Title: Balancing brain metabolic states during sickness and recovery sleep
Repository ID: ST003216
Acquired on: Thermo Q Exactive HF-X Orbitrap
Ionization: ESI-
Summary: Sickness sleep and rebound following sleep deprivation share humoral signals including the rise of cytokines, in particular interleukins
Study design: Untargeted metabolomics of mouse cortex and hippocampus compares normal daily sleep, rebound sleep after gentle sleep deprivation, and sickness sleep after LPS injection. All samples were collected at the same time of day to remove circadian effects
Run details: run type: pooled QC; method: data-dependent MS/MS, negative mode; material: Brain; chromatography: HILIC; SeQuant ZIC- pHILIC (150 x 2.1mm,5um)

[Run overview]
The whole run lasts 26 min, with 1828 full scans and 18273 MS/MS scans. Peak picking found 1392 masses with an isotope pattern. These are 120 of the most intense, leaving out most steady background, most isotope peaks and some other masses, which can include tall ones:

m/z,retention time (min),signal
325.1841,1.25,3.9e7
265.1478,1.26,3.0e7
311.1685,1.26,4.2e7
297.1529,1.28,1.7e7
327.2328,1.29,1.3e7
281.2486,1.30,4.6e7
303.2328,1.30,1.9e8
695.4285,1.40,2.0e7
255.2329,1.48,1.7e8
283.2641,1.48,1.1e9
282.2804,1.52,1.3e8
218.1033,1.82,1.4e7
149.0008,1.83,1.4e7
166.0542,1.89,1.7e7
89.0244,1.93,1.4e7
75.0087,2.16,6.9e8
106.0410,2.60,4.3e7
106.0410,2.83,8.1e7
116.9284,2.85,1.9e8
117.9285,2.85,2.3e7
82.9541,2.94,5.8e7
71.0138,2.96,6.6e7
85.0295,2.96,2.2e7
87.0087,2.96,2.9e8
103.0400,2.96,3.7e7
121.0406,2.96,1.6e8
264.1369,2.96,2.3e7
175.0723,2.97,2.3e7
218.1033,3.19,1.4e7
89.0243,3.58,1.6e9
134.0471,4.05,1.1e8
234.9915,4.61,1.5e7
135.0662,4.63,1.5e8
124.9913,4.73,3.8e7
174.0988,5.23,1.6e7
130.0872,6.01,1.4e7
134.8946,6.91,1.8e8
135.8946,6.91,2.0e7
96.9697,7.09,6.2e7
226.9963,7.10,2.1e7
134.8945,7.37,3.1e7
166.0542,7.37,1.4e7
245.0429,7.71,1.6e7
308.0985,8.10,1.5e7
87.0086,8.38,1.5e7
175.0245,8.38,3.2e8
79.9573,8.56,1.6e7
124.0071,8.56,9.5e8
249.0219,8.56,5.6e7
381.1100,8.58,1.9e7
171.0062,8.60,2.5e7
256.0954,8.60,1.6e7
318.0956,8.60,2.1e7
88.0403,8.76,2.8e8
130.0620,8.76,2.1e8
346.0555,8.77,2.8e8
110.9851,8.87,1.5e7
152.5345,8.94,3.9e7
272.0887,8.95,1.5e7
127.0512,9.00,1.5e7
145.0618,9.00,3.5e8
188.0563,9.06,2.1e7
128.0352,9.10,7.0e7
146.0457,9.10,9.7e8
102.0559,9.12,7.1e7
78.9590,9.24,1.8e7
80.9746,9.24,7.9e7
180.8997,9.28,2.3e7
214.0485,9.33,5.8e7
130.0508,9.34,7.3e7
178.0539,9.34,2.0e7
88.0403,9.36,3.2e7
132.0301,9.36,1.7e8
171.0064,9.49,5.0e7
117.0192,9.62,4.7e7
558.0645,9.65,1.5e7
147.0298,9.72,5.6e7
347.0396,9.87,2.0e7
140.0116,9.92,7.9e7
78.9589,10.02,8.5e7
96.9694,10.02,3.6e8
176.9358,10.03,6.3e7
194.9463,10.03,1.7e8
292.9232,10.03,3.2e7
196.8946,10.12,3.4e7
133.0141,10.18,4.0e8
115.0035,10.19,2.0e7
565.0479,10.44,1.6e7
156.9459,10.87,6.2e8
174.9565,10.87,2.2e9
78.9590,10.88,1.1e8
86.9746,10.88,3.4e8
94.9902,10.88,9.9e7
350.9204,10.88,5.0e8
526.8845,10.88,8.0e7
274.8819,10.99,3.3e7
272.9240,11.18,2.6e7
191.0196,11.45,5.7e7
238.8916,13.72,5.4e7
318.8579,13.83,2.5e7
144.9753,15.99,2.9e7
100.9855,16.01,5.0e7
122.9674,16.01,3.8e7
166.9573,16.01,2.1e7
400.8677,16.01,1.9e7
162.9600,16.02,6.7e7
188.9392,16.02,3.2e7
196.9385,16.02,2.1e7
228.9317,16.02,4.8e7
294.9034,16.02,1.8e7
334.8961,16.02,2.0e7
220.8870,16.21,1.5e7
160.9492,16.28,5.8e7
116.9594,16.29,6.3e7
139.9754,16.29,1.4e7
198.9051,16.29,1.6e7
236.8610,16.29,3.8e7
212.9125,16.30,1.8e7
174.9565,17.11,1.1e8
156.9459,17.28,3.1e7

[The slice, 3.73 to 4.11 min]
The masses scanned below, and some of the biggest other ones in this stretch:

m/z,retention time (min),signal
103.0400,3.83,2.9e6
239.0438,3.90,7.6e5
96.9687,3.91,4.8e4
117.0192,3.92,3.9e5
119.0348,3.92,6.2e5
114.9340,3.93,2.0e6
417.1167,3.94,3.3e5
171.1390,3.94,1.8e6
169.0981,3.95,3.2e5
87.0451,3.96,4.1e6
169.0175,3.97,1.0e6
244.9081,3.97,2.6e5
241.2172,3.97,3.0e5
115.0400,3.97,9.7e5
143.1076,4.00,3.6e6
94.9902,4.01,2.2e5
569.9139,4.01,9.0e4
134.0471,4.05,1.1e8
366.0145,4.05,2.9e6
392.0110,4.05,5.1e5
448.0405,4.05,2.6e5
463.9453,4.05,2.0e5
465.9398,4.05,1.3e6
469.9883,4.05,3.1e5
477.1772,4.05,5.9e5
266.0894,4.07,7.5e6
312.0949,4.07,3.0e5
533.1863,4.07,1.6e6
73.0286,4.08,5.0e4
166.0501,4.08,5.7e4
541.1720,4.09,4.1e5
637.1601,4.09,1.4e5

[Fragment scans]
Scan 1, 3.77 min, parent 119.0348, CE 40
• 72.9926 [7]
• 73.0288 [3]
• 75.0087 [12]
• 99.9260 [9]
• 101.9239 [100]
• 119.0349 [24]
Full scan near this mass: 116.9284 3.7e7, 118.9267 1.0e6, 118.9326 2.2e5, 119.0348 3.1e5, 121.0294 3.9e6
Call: Best ion formula, uncertain: C4H7O4-. The spectrum may be mixed.

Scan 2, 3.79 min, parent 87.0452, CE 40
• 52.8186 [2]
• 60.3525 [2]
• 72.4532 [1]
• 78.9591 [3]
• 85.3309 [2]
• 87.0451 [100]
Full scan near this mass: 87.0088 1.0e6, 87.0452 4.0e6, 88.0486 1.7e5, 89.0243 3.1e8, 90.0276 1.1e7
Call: Composition C4H7O2-; not identified further. Another ion of the same compound would help confirm this.

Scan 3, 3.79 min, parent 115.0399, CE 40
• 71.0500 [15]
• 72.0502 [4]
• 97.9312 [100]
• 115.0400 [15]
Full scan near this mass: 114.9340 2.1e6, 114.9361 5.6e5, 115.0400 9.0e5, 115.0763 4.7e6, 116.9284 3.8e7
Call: C5H7O3-; most likely C5H8O3 as [M-H]-. No structure assigned. The spectrum may be mixed.

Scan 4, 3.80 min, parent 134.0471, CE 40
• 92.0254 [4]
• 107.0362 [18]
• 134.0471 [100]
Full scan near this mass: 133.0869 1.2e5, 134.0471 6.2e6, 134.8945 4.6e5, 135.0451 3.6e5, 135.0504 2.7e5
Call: Composition C5H4N5-; not identified further. Possibly formed in the source.
Peaks:
92.0254 C4H2N3- (CH2N2 lost)
107.0362 C4H3N4- (HCN lost)
134.0471 C5H4N5- precursor

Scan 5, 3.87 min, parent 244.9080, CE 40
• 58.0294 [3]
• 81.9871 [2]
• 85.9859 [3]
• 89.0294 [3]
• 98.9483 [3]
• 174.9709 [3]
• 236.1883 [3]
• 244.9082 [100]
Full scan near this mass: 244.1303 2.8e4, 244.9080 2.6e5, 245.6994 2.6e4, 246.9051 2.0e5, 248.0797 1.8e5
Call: Best ion formula, uncertain: C8Cl3N2O-.

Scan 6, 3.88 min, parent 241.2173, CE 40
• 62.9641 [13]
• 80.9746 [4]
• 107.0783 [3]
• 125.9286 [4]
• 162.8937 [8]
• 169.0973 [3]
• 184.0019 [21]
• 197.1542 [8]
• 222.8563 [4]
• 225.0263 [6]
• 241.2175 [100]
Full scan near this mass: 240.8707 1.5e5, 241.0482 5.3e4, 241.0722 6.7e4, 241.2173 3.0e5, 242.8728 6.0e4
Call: C15H29O2-; most likely C15H30O2 as [M-H]-. No structure assigned. The spectrum may be mixed.

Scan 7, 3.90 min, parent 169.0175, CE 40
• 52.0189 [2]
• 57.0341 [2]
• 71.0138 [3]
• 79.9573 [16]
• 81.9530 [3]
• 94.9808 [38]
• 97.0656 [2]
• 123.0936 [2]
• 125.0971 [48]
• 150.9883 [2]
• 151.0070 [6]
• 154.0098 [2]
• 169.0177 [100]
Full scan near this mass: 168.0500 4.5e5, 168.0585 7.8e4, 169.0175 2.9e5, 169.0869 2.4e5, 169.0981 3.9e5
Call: Best ion formula, uncertain: C4H9O5S-. Likely class: Organic sulfonic acids and derivatives. The spectrum may be mixed.
Peaks:
57.0341 C3H5O-
71.0138 C3H3O2-
94.9808 CH3O3S- (C3H6O2 lost)
151.0070 C4H7O4S- (H2O lost)
169.0177 C4H9O5S- precursor

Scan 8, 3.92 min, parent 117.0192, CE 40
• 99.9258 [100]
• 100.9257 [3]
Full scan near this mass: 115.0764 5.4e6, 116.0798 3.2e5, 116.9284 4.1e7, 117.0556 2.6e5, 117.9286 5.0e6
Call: Composition C4H5O4-; not identified further. The spectrum may be mixed.

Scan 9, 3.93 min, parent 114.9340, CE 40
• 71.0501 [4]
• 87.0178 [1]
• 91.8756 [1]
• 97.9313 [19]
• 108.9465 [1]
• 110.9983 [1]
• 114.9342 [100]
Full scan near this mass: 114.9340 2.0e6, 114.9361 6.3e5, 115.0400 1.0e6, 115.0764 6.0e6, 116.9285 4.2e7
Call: Likely inorganic or metal-containing ion. The spectrum may be mixed.

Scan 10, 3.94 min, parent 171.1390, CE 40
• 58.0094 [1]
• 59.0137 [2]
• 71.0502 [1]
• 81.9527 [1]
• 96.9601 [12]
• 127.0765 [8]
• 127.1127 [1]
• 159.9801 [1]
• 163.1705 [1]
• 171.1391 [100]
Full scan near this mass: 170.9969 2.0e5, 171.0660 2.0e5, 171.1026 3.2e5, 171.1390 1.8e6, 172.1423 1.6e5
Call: C10H19O2-; most likely C10H20O2 as [M-H]-. No structure assigned.

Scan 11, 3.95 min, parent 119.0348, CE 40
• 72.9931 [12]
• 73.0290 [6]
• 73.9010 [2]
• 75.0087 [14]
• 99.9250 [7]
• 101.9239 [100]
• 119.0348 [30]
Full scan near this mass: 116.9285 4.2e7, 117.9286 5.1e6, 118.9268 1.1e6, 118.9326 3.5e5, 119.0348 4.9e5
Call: Likely inorganic or metal-containing ion. The spectrum may be mixed.

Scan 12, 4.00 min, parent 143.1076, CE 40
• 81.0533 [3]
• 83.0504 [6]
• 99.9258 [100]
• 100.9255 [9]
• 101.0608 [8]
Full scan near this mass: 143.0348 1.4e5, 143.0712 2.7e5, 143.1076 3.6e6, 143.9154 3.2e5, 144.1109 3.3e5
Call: C8H15O2-; most likely C8H16O2 as [M-H]-. No structure assigned. Much of the strong signal is not assigned to this ion.

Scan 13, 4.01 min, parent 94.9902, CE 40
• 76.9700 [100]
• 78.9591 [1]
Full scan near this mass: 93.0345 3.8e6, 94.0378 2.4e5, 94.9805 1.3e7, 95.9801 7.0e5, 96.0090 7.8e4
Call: Best ion formula, uncertain: CH4O3P-. Much of the strong signal is not assigned to this ion. The spectrum may be mixed.

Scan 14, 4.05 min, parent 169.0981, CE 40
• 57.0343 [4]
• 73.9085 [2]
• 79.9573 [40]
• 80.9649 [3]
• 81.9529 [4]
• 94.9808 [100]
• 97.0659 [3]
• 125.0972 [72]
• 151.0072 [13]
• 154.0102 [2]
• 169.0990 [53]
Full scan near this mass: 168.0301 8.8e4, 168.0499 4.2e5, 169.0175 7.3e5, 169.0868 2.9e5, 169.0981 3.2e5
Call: Composition C8H13N2O2-; not identified further. A better scan would help confirm this. The spectrum may be mixed.

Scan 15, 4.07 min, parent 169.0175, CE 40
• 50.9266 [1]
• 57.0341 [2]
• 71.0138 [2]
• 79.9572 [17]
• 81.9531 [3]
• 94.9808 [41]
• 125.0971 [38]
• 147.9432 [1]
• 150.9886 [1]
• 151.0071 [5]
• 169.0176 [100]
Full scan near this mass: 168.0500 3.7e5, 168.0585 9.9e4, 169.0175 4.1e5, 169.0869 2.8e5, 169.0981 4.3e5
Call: Best ion formula, uncertain: C4H9O5S-. Likely class: Organic sulfonic acids and derivatives. The spectrum may be mixed.
Peaks:
57.0341 C3H5O-
71.0138 C3H3O2-
94.9808 CH3O3S- (C3H6O2 lost)
151.0071 C4H7O4S- (H2O lost)
169.0176 C4H9O5S- precursor

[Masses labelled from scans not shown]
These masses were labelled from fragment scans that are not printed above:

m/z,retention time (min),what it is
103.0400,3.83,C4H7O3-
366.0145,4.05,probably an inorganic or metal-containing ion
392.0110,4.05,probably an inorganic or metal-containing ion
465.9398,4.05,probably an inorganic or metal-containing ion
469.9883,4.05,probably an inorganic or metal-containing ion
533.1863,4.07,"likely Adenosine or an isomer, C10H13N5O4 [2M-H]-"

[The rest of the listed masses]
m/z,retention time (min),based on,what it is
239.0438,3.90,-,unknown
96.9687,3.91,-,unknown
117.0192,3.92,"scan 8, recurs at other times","probably C4H5O4- (the spectrum may be mixed) (perhaps background, or a peak's tail)"
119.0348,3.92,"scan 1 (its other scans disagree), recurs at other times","tentatively C4H7O4- (the spectrum may be mixed) (perhaps background, or a peak's tail)"
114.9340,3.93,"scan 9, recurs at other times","probably an inorganic or metal-containing ion (perhaps background, or a peak's tail)"
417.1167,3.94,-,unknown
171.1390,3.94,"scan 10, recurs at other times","probably C10H20O2 [M-H]- (perhaps background, or a peak's tail)"
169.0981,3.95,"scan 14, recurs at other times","probably C8H13N2O2- (the spectrum may be mixed) (perhaps background, or a peak's tail)"
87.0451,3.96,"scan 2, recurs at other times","probably C4H7O2- (perhaps background, or a peak's tail)"
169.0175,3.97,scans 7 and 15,tentatively C4H9O5S- (the spectrum may be mixed)
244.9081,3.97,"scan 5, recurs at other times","tentatively C8Cl3N2O- (perhaps background, or a peak's tail)"
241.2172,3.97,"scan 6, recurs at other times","probably C15H30O2 [M-H]- (the spectrum may be mixed) (perhaps background, or a peak's tail)"
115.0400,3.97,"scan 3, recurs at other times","probably C5H8O3 [M-H]- (the spectrum may be mixed) (perhaps background, or a peak's tail)"
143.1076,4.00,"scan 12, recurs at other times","probably C8H16O2 [M-H]- (the spectrum may be mixed) (perhaps background, or a peak's tail)"
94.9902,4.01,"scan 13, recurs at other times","tentatively CH4O3P- (the spectrum may be mixed) (perhaps background, or a peak's tail)"
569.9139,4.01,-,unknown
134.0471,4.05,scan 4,C5H4N5-
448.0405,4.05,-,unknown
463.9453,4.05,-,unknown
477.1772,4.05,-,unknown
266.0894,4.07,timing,probably [M-H]- of the molecule that gives 533.1863 (likely Adenosine or an isomer)
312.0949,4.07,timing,probably [M+HCOO]- of the molecule that gives 533.1863 (likely Adenosine or an isomer)
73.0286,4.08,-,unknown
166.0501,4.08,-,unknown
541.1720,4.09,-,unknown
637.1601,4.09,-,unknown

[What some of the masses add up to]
- At 4.07 min, 3 masses probably come from one molecule, likely Adenosine or an isomer (C10H13N5O4): 533.1863 [2M-H]-, 266.0894 [M-H]- and 312.0949 [M+HCOO]-.